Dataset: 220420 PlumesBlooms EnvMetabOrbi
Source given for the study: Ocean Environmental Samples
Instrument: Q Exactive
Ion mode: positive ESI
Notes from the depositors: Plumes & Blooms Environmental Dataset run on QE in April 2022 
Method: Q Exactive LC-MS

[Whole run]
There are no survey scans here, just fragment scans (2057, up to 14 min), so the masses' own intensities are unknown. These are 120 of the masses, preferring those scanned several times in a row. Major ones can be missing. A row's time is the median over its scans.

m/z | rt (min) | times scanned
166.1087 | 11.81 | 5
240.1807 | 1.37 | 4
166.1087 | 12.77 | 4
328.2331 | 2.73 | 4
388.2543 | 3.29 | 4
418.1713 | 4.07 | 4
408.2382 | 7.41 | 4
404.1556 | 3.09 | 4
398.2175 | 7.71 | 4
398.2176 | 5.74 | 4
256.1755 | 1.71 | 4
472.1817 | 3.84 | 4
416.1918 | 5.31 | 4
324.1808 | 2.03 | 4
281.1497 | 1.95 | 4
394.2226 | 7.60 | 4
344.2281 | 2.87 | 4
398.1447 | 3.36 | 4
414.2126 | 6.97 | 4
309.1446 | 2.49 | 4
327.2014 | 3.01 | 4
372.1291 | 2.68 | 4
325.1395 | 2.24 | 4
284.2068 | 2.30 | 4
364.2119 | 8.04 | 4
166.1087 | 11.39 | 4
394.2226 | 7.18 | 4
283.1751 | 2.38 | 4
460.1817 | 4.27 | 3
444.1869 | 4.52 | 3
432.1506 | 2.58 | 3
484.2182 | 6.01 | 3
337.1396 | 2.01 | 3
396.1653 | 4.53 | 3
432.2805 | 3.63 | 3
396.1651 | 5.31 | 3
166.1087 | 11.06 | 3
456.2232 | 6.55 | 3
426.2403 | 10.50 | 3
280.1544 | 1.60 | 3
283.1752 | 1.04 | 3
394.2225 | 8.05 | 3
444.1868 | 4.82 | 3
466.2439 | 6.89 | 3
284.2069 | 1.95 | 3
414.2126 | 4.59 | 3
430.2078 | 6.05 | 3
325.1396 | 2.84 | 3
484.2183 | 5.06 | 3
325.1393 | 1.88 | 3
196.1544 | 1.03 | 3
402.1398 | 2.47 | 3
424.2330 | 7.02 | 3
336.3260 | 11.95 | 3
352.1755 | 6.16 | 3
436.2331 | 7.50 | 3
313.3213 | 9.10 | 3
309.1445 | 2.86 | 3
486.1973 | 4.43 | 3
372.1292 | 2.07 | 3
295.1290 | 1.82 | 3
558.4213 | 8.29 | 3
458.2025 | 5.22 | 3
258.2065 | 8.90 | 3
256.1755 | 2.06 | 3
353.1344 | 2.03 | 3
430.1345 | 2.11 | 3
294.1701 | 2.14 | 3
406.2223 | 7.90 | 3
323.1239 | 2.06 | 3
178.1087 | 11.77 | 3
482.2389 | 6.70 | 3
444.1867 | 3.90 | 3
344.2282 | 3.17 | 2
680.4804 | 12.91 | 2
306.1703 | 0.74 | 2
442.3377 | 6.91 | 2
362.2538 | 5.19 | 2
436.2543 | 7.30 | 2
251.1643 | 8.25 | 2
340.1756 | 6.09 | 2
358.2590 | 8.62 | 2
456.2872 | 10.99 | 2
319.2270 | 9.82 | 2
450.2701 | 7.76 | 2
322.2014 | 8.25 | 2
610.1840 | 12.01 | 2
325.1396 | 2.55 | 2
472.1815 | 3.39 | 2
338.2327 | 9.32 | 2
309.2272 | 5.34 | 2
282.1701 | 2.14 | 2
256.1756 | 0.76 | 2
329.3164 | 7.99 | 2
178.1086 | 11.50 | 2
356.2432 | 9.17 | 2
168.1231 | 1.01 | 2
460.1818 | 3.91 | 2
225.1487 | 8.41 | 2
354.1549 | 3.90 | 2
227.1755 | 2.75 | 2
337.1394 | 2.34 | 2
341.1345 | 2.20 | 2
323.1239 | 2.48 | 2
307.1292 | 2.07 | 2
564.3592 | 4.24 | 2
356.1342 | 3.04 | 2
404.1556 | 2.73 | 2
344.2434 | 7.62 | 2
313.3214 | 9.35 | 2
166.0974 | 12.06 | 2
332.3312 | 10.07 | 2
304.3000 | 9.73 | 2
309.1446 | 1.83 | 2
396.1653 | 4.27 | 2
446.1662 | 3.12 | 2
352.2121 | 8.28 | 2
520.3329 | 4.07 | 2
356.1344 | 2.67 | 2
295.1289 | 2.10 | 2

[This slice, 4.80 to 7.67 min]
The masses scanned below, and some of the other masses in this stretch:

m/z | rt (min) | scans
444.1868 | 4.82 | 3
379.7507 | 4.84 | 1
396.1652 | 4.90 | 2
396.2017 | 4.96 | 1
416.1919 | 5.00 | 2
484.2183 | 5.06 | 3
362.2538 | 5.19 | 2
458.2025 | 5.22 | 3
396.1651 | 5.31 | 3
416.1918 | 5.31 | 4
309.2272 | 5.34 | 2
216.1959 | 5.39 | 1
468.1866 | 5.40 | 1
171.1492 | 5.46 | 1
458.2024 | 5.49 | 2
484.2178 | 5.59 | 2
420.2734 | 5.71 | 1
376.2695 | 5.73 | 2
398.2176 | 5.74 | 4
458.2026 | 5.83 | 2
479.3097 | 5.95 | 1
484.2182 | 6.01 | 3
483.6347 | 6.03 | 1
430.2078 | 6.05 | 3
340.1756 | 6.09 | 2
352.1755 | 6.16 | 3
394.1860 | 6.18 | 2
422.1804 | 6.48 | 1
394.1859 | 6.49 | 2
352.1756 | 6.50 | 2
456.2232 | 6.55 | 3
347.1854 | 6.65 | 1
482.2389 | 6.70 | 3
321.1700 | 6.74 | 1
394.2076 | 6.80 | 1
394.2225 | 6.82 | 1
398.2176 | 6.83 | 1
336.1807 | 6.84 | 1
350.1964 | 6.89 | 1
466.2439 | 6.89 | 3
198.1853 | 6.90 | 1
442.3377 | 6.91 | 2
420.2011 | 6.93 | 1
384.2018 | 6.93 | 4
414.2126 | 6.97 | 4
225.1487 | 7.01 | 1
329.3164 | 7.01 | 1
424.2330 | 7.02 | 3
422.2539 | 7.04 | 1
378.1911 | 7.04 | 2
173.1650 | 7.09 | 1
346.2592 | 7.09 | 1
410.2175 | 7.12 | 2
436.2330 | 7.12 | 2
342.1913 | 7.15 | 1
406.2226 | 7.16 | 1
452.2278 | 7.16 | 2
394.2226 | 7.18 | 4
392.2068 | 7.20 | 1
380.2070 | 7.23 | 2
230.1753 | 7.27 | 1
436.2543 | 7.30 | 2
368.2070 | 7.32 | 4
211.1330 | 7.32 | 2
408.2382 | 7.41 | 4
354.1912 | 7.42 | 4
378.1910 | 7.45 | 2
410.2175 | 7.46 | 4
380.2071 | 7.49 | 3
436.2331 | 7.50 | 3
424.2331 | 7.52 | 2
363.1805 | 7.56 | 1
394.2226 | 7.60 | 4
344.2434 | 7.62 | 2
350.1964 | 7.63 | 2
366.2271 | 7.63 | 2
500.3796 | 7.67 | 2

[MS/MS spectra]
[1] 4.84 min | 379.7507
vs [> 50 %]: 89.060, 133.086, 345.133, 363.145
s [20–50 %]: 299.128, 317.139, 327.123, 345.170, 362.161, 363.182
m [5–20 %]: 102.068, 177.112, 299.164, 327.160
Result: Low-mass fragments fit 133.086 C6H13O3+, 89.060 C4H9O2+. Commonly read as 133.086 (polyethylene glycol unit), 89.060 (polyethylene glycol unit), though other structures fit. No formula scored well. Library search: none.

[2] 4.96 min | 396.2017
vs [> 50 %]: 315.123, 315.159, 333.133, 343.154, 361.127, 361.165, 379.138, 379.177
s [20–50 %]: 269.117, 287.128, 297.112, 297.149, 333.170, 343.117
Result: Likely formula C20H26O7 ([M+NH4]+, ion C20H30NO7+).
Peak assignments: m/z 269.117 C17H17O3+; m/z 287.128 C17H19O4+; m/z 297.112 C18H17O4+; m/z 297.149 C19H21O3+; m/z 315.123 C18H19O5+; m/z 315.159 C19H23O4+; m/z 333.133 C18H21O6+; m/z 333.170 C19H25O5+ (loss of CH5NO2); m/z 343.154 C20H23O5+ (loss of 2 H2O + NH3); m/z 361.165 C20H25O6+ (loss of H2O + NH3)

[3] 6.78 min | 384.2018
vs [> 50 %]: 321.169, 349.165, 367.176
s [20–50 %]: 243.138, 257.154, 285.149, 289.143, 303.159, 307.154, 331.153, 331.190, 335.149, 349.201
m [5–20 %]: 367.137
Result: Likely formula C19H26O7 ([M+NH4]+, ion C19H30NO7+).
Peak assignments: m/z 243.138 C16H19O2+; m/z 257.154 C17H21O2+; m/z 285.149 C18H21O3+; m/z 289.143 C17H21O4+; m/z 303.159 C18H23O4+; m/z 307.154 C17H23O5+ (loss of C2H7NO2); m/z 321.169 C18H25O5+ (loss of CH5NO2); m/z 331.153 C19H23O5+ (loss of 2 H2O + NH3); m/z 335.149 C18H23O6+; m/z 349.165 C19H25O6+ (loss of H2O + NH3); m/z 367.176 C19H27O7+ (loss of NH3)

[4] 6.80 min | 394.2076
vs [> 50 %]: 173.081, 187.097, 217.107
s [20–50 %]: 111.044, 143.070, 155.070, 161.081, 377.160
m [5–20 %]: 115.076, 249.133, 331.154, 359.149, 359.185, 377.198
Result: Likely formula C17H28O9 ([M+NH4]+, ion C17H32NO9+). Likely class: Carboxylic acids and derivatives.
Structure candidates for C17H28O9 [M+NH4]+, most likely first: COC(=O)CCCCC(=O)OCCOCCOC(=O)CCCCC(=O)O (in silico) (14%); something else (86%)
Peak assignments: m/z 111.044 C6H7O2+; m/z 115.076 C6H11O2+; m/z 143.070 C7H11O3+; m/z 155.070 C8H11O3+; m/z 161.081 C7H13O4+; m/z 173.081 C8H13O4+; m/z 187.097 C9H15O4+; m/z 217.107 C10H17O5+; m/z 249.133 C11H21O6+

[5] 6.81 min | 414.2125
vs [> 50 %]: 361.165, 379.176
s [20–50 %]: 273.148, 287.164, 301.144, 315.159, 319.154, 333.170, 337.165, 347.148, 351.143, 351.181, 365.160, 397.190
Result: Likely formula C20H28O8 ([M+NH4]+, ion C20H32NO8+).
Peak assignments: m/z 273.148 C17H21O3+; m/z 287.164 C18H23O3+; m/z 301.144 C18H21O4+; m/z 315.159 C19H23O4+; m/z 319.154 C18H23O5+; m/z 333.170 C19H25O5+; m/z 337.165 C18H25O6+ (loss of C2H7NO2); m/z 347.148 C19H23O6+; m/z 351.143 C18H23O7+; m/z 351.181 C19H27O6+ (loss of CH5NO2); m/z 361.165 C20H25O6+ (loss of 2 H2O + NH3); m/z 365.160 C19H25O7+; m/z 379.176 C20H27O7+ (loss of H2O + NH3)

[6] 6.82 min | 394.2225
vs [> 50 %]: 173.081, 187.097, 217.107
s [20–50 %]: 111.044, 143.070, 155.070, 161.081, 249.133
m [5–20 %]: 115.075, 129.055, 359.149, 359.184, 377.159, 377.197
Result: Likely formula C21H28O6 ([M+NH4]+, ion C21H32NO6+).
Peak assignments: m/z 111.044 C6H7O2+; m/z 115.075 C6H11O2+; m/z 129.055 C6H9O3+; m/z 143.070 C7H11O3+; m/z 155.070 C8H11O3+; m/z 161.081 C7H13O4+; m/z 173.081 C8H13O4+; m/z 187.097 C9H15O4+; m/z 217.107 C10H17O5+; m/z 249.133 C11H21O6+; m/z 377.197 C21H29O6+ (loss of NH3)

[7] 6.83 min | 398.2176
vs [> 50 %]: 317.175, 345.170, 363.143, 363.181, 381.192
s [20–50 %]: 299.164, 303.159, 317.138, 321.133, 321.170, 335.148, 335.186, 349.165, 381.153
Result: Likely formula C20H28O7 ([M+NH4]+, ion C20H32NO7+).
Peak assignments: m/z 299.164 C19H23O3+; m/z 303.159 C18H23O4+; m/z 317.138 C18H21O5+; m/z 317.175 C19H25O4+; m/z 321.133 C17H21O6+; m/z 321.170 C18H25O5+ (loss of C2H7NO2); m/z 335.148 C18H23O6+; m/z 335.186 C19H27O5+ (loss of CH5NO2); m/z 345.170 C20H25O5+ (loss of 2 H2O + NH3); m/z 349.165 C19H25O6+; m/z 363.181 C20H27O6+ (loss of H2O + NH3); m/z 381.192 C20H29O7+ (loss of NH3)

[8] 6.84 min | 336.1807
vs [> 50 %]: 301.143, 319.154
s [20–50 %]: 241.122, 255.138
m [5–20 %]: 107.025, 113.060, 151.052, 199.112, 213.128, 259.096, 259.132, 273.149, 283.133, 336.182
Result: The ion is C18H26NO5+.
Peak assignments: m/z 113.060 C6H9O2+; m/z 199.112 C14H15O+; m/z 213.128 C15H17O+; m/z 241.122 C16H17O2+; m/z 255.138 C17H19O2+; m/z 259.096 C15H15O4+; m/z 259.132 C16H19O3+ (loss of C2H7NO2); m/z 273.149 C17H21O3+ (loss of CH5NO2); m/z 283.133 C18H19O3+ (loss of 2 H2O + NH3); m/z 301.143 C18H21O4+ (loss of H2O + NH3); m/z 319.154 C18H23O5+ (loss of NH3); m/z 336.182 precursor

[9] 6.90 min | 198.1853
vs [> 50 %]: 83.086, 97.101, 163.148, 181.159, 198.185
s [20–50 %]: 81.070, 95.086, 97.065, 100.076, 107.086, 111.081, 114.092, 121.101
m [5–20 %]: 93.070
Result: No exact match. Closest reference: 3-hydroxylauric acid, CCCCCCCCCC(O)CC(=O)O ([M+H-H2O]+ 199.1693), shifted by -0.9840 (+HN -O). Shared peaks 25, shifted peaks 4. That gives C12H24NO+. Suggests O replaced by NH (such as acid to amide).
Peak assignments: m/z 81.070 C6H9+; m/z 83.086 C6H11+; m/z 93.070 C7H9+; m/z 95.086 C7H11+; m/z 97.065 C6H9O+; m/z 97.101 C7H13+; m/z 100.076 C5H10NO+ (loss of C7H14); m/z 107.086 C8H11+; m/z 111.081 C7H11O+ (loss of C5H13N); m/z 114.092 C6H12NO+ (loss of C6H12); m/z 121.101 C9H13+; m/z 163.148 C12H19+ (loss of H2O + NH3); m/z 181.159 C12H21O+ (loss of NH3); m/z 198.185 precursor

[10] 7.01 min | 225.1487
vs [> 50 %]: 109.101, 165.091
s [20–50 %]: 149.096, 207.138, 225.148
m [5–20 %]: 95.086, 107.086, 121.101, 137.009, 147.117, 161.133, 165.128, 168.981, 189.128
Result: Likely formula C13H20O3 ([M+H]+, ion C13H21O3+).
Peak assignments: m/z 95.086 C7H11+; m/z 107.086 C8H11+; m/z 109.101 C8H13+; m/z 121.101 C9H13+; m/z 147.117 C11H15+ (loss of C2H6O3); m/z 149.096 C10H13O+ (loss of C3H8O2); m/z 161.133 C12H17+ (loss of CH2O2 + H2O); m/z 165.091 C10H13O2+ (loss of C3H8O); m/z 165.128 C11H17O+ (loss of C2H4O2); m/z 189.128 C13H17O+ (loss of 2 H2O); m/z 207.138 C13H19O2+ (loss of H2O); m/z 225.148 precursor

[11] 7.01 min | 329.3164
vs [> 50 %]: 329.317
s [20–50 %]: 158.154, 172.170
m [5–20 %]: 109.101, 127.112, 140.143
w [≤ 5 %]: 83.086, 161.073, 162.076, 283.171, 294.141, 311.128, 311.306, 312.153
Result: The ion is C19H41N2O2+.
Peak assignments: m/z 83.086 C6H11+; m/z 109.101 C8H13+; m/z 127.112 C8H15O+; m/z 140.143 C9H18N+; m/z 158.154 C9H20NO+; m/z 172.170 C10H22NO+; m/z 311.306 C19H39N2O+ (loss of H2O); m/z 329.317 precursor

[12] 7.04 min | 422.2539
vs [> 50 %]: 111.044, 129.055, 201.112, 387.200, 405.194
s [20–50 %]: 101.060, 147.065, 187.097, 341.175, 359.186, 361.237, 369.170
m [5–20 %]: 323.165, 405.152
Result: Low-mass fragments fit 147.065 C6H11O4+, 129.055 C6H9O3+, 111.044 C6H7O2+, 101.060 C5H9O2+. No formula scored well. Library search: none.

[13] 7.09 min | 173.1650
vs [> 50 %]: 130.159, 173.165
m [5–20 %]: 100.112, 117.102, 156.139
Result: Likely formula C9H20N2O ([M+H]+, ion C9H21N2O+). Likely class: Organic carbonic acids and derivatives.
Structure candidates for C9H20N2O [M+H]+, most likely first: 1,1-dibutylurea, CCCCN(CCCC)C(N)=O (46%); something else (54%)
Peak assignments: m/z 100.112 C6H14N+ (loss of C3H7NO); m/z 117.102 C5H13N2O+ (loss of C4H8); m/z 130.159 C8H20N+ (loss of HNCO); m/z 156.139 C9H18NO+ (loss of NH3); m/z 173.165 precursor

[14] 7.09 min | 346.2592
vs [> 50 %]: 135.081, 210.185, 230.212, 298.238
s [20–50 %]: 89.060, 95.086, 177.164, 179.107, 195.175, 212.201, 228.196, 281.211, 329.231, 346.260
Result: The ion is C18H36NO5+.
Peak assignments: m/z 95.086 C7H11+; m/z 135.081 C9H11O+; m/z 177.164 C13H21+; m/z 179.107 C11H15O2+; m/z 195.175 C13H23O+; m/z 210.185 C13H24NO+; m/z 212.201 C13H26NO+; m/z 228.196 C13H26NO2+; m/z 230.212 C13H28NO2+; m/z 281.211 C17H29O3+; m/z 298.238 C17H32NO3+ (loss of CH4O2); m/z 346.260 precursor

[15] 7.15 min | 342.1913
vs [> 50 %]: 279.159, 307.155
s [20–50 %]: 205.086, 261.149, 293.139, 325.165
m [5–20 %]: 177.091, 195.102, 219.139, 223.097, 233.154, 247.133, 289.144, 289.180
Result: Likely formula C17H24O6 ([M+NH4]+, ion C17H28NO6+).
Peak assignments: m/z 177.091 C11H13O2+; m/z 195.102 C11H15O3+; m/z 219.139 C14H19O2+; m/z 223.097 C12H15O4+; m/z 233.154 C15H21O2+; m/z 247.133 C15H19O3+; m/z 261.149 C16H21O3+; m/z 279.159 C16H23O4+ (loss of CH5NO2); m/z 289.144 C17H21O4+ (loss of 2 H2O + NH3); m/z 293.139 C16H21O5+; m/z 307.155 C17H23O5+ (loss of H2O + NH3); m/z 325.165 C17H25O6+ (loss of NH3)

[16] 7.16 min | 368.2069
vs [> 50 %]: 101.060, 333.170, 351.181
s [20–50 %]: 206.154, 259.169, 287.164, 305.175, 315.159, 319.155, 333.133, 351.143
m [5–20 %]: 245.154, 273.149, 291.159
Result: The ion is C19H30NO6+.
Peak assignments: m/z 101.060 C5H9O2+; m/z 206.154 C13H20NO+; m/z 245.154 C16H21O2+; m/z 259.169 C17H23O2+; m/z 273.149 C17H21O3+; m/z 287.164 C18H23O3+; m/z 291.159 C17H23O4+ (loss of C2H7NO2); m/z 305.175 C18H25O4+ (loss of CH5NO2); m/z 315.159 C19H23O4+ (loss of 2 H2O + NH3); m/z 319.155 C18H23O5+; m/z 333.170 C19H25O5+ (loss of H2O + NH3); m/z 351.181 C19H27O6+ (loss of NH3)

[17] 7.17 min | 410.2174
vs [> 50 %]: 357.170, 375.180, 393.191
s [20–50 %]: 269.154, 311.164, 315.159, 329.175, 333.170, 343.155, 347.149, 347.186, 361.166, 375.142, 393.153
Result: Likely formula C21H28O7 ([M+NH4]+, ion C21H32NO7+).
Peak assignments: m/z 269.154 C18H21O2+; m/z 311.164 C20H23O3+; m/z 315.159 C19H23O4+; m/z 329.175 C20H25O4+; m/z 333.170 C19H25O5+ (loss of C2H7NO2); m/z 343.155 C20H23O5+; m/z 347.149 C19H23O6+; m/z 347.186 C20H27O5+ (loss of CH5NO2); m/z 357.170 C21H25O5+ (loss of 2 H2O + NH3); m/z 361.166 C20H25O6+; m/z 375.180 C21H27O6+ (loss of H2O + NH3); m/z 393.191 C21H29O7+ (loss of NH3)

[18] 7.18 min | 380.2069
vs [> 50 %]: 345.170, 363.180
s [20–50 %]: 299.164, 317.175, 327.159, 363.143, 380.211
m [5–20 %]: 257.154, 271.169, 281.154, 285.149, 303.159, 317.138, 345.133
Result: Likely formula C20H26O6 ([M+NH4]+, ion C20H30NO6+).
Peak assignments: m/z 257.154 C17H21O2+; m/z 271.169 C18H23O2+; m/z 281.154 C19H21O2+; m/z 285.149 C18H21O3+; m/z 299.164 C19H23O3+; m/z 303.159 C18H23O4+ (loss of C2H7NO2); m/z 317.138 C18H21O5+; m/z 317.175 C19H25O4+ (loss of CH5NO2); m/z 327.159 C20H23O4+ (loss of 2 H2O + NH3); m/z 345.170 C20H25O5+ (loss of H2O + NH3); m/z 363.180 C20H27O6+ (loss of NH3); m/z 380.211 precursor

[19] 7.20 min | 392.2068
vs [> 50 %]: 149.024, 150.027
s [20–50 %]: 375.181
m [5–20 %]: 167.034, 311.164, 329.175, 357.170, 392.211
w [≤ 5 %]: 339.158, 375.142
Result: Likely formula C21H26O6 ([M+NH4]+, ion C21H30NO6+).
Peak assignments: m/z 149.024 C8H5O3+; m/z 167.034 C8H7O4+; m/z 311.164 C20H23O3+; m/z 329.175 C20H25O4+ (loss of CH5NO2); m/z 339.158 C21H23O4+ (loss of 2 H2O + NH3); m/z 357.170 C21H25O5+ (loss of H2O + NH3); m/z 375.181 C21H27O6+ (loss of NH3); m/z 392.211 precursor

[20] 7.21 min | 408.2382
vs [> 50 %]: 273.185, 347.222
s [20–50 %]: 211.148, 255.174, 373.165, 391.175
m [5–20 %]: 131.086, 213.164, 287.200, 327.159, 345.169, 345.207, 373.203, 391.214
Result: Likely formula C22H30O6 ([M+NH4]+, ion C22H34NO6+).
Peak assignments: m/z 131.086 C10H11+; m/z 211.148 C16H19+; m/z 213.164 C16H21+; m/z 255.174 C18H23O+; m/z 273.185 C18H25O2+; m/z 287.200 C19H27O2+; m/z 327.159 C20H23O4+; m/z 345.169 C20H25O5+; m/z 345.207 C21H29O4+ (loss of CH5NO2); m/z 347.222 C21H31O4+ (loss of CH3NO2); m/z 373.203 C22H29O5+ (loss of H2O + NH3)

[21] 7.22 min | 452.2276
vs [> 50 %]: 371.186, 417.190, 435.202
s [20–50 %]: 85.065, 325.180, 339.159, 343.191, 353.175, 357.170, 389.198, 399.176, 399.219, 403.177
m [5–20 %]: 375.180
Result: Likely formula C23H30O8 ([M+NH4]+, ion C23H34NO8+).
Peak assignments: m/z 85.065 C5H9O+; m/z 325.180 C21H25O3+; m/z 339.159 C21H23O4+; m/z 343.191 C21H27O4+; m/z 353.175 C22H25O4+; m/z 357.170 C21H25O5+; m/z 371.186 C22H27O5+; m/z 375.180 C21H27O6+ (loss of C2H7NO2); m/z 417.190 C23H29O7+ (loss of H2O + NH3); m/z 435.202 C23H31O8+ (loss of NH3)

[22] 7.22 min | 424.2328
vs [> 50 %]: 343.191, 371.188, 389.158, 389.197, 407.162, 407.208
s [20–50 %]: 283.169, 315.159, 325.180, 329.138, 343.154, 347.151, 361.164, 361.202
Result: Likely formula C22H30O7 ([M+NH4]+, ion C22H34NO7+).
Peak assignments: m/z 283.169 C19H23O2+; m/z 315.159 C19H23O4+; m/z 325.180 C21H25O3+; m/z 329.138 C19H21O5+; m/z 343.154 C20H23O5+; m/z 343.191 C21H27O4+; m/z 361.164 C20H25O6+; m/z 361.202 C21H29O5+ (loss of CH5NO2); m/z 389.197 C22H29O6+ (loss of H2O + NH3); m/z 407.208 C22H31O7+ (loss of NH3)

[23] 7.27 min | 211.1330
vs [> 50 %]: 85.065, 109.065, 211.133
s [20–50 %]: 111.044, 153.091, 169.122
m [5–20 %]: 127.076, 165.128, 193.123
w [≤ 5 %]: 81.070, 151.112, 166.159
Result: The ion is C12H19O3+.
Peak assignments: m/z 81.070 C6H9+; m/z 85.065 C5H9O+; m/z 109.065 C7H9O+; m/z 111.044 C6H7O2+; m/z 127.076 C7H11O2+ (loss of C5H8O); m/z 151.112 C10H15O+ (loss of C2H4O2); m/z 153.091 C9H13O2+ (loss of C3H6O); m/z 165.128 C11H17O+ (loss of CH2O2); m/z 169.122 C10H17O2+ (loss of C2H2O); m/z 193.123 C12H17O2+ (loss of H2O); m/z 211.133 precursor

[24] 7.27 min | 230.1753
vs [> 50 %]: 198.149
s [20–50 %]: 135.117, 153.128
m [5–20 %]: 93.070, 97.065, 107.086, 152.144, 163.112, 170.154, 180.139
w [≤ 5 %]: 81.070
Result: Likely formula C12H23NO3 ([M+H]+, ion C12H24NO3+). Likely class: Fatty Acyls.
Peak assignments: m/z 81.070 C6H9+; m/z 93.070 C7H9+; m/z 97.065 C6H9O+; m/z 107.086 C8H11+; m/z 135.117 C10H15+; m/z 152.144 C10H18N+ (loss of C2H6O3); m/z 153.128 C10H17O+ (loss of C2H7NO2); m/z 163.112 C11H15O+; m/z 170.154 C10H20NO+ (loss of C2H4O2); m/z 180.139 C11H18NO+; m/z 198.149 C11H20NO2+ (loss of CH4O)

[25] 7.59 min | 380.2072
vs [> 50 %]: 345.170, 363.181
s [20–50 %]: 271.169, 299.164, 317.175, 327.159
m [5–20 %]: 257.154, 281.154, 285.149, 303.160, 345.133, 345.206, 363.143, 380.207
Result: Likely formula C20H26O6 ([M+NH4]+, ion C20H30NO6+).
Peak assignments: m/z 257.154 C17H21O2+; m/z 271.169 C18H23O2+; m/z 281.154 C19H21O2+; m/z 285.149 C18H21O3+; m/z 299.164 C19H23O3+; m/z 303.160 C18H23O4+ (loss of C2H7NO2); m/z 317.175 C19H25O4+ (loss of CH5NO2); m/z 327.159 C20H23O4+ (loss of 2 H2O + NH3); m/z 345.170 C20H25O5+ (loss of H2O + NH3); m/z 363.181 C20H27O6+ (loss of NH3); m/z 380.207 precursor

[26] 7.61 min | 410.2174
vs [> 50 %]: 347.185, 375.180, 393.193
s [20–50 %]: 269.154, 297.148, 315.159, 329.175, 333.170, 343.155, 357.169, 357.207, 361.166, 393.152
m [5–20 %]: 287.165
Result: Likely formula C21H28O7 ([M+NH4]+, ion C21H32NO7+).
Peak assignments: m/z 269.154 C18H21O2+; m/z 287.165 C18H23O3+; m/z 297.148 C19H21O3+; m/z 315.159 C19H23O4+; m/z 329.175 C20H25O4+; m/z 333.170 C19H25O5+ (loss of C2H7NO2); m/z 343.155 C20H23O5+; m/z 347.185 C20H27O5+ (loss of CH5NO2); m/z 357.169 C21H25O5+ (loss of 2 H2O + NH3); m/z 375.180 C21H27O6+ (loss of H2O + NH3)

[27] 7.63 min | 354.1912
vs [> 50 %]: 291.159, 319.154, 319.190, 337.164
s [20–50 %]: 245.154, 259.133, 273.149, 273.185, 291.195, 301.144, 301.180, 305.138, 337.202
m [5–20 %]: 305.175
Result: Likely formula C18H24O6 ([M+NH4]+, ion C18H28NO6+).
Peak assignments: m/z 245.154 C16H21O2+; m/z 259.133 C16H19O3+; m/z 273.149 C17H21O3+; m/z 291.159 C17H23O4+ (loss of CH5NO2); m/z 301.144 C18H21O4+ (loss of 2 H2O + NH3); m/z 305.138 C17H21O5+; m/z 319.154 C18H23O5+ (loss of H2O + NH3); m/z 337.164 C18H25O6+ (loss of NH3)

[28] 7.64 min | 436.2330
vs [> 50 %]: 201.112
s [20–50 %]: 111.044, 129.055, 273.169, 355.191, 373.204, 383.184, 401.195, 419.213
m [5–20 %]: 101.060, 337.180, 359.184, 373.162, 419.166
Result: Likely formula C23H30O7 ([M+NH4]+, ion C23H34NO7+).
Peak assignments: m/z 101.060 C5H9O2+; m/z 111.044 C6H7O2+; m/z 129.055 C6H9O3+; m/z 201.112 C10H17O4+; m/z 273.169 C14H25O5+; m/z 337.180 C22H25O3+; m/z 355.191 C22H27O4+; m/z 401.195 C23H29O6+ (loss of H2O + NH3)

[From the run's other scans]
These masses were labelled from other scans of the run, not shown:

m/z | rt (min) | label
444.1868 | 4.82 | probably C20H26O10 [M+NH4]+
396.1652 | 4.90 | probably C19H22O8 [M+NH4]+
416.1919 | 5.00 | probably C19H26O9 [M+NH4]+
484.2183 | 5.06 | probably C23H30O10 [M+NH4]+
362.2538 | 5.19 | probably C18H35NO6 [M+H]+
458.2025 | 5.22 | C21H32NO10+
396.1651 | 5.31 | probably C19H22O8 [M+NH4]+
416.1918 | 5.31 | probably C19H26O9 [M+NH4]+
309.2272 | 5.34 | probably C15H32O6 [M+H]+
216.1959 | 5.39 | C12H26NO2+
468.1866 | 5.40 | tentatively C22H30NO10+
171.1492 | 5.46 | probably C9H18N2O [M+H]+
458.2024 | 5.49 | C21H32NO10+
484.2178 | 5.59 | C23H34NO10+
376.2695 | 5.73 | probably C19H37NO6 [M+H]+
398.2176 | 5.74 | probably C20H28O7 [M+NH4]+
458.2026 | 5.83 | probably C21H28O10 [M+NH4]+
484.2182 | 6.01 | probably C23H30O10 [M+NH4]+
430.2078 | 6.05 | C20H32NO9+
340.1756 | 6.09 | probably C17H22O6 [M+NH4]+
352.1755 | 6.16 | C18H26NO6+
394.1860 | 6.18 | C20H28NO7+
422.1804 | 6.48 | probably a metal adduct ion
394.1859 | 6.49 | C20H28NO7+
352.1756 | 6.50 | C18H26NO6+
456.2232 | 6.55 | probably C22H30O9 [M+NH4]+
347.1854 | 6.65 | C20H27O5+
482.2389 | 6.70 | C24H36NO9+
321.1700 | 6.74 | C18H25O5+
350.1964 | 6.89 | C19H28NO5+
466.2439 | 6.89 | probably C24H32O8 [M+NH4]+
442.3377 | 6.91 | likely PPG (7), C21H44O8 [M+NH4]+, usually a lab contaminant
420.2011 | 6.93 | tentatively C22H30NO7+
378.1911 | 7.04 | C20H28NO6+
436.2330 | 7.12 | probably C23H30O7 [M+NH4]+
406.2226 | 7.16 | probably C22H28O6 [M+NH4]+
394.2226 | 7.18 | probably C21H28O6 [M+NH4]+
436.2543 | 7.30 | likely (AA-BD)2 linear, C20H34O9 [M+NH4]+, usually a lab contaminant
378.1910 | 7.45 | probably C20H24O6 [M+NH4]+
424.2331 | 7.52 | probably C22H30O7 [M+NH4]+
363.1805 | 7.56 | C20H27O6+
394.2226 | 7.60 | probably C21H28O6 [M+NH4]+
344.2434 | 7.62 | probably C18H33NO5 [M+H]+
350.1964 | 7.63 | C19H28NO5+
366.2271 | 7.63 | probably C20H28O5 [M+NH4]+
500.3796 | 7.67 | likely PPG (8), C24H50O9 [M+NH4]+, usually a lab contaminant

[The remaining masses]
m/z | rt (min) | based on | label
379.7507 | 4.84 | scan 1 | not assigned
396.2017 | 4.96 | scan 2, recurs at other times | probably C20H26O7 [M+NH4]+ (perhaps background, or a peak's tail)
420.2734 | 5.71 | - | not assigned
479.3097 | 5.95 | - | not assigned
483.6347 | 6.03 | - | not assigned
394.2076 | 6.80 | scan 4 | probably C17H28O9 [M+NH4]+
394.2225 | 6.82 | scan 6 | probably C21H28O6 [M+NH4]+
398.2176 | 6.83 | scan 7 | probably C20H28O7 [M+NH4]+
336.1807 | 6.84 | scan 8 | C18H26NO5+
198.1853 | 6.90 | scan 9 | C12H24NO+
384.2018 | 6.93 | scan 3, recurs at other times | probably C19H26O7 [M+NH4]+ (perhaps background, or a peak's tail)
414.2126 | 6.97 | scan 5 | probably C20H28O8 [M+NH4]+
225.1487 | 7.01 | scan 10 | probably C13H20O3 [M+H]+
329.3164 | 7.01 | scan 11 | C19H41N2O2+
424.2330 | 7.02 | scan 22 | probably C22H30O7 [M+NH4]+
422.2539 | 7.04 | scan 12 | not assigned
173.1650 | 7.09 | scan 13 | probably C9H20N2O [M+H]+
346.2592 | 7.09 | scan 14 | C18H36NO5+
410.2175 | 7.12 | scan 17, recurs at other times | probably C21H28O7 [M+NH4]+ (perhaps background, or a peak's tail)
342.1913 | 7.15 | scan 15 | probably C17H24O6 [M+NH4]+
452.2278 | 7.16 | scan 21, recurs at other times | probably C23H30O8 [M+NH4]+ (perhaps background, or a peak's tail)
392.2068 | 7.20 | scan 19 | probably C21H26O6 [M+NH4]+
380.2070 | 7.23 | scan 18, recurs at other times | probably C20H26O6 [M+NH4]+ (perhaps background, or a peak's tail)
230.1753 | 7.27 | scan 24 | probably C12H23NO3 [M+H]+
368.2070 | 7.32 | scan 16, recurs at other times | C19H30NO6+ (perhaps background, or a peak's tail)
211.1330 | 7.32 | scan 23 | C12H19O3+
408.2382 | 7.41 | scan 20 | probably C22H30O6 [M+NH4]+
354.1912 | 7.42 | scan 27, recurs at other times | probably C18H24O6 [M+NH4]+ (perhaps background, or a peak's tail)
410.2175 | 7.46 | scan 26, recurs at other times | probably C21H28O7 [M+NH4]+ (perhaps background, or a peak's tail)
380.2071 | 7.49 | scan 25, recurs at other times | probably C20H26O6 [M+NH4]+ (perhaps background, or a peak's tail)
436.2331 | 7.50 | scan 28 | probably C23H30O7 [M+NH4]+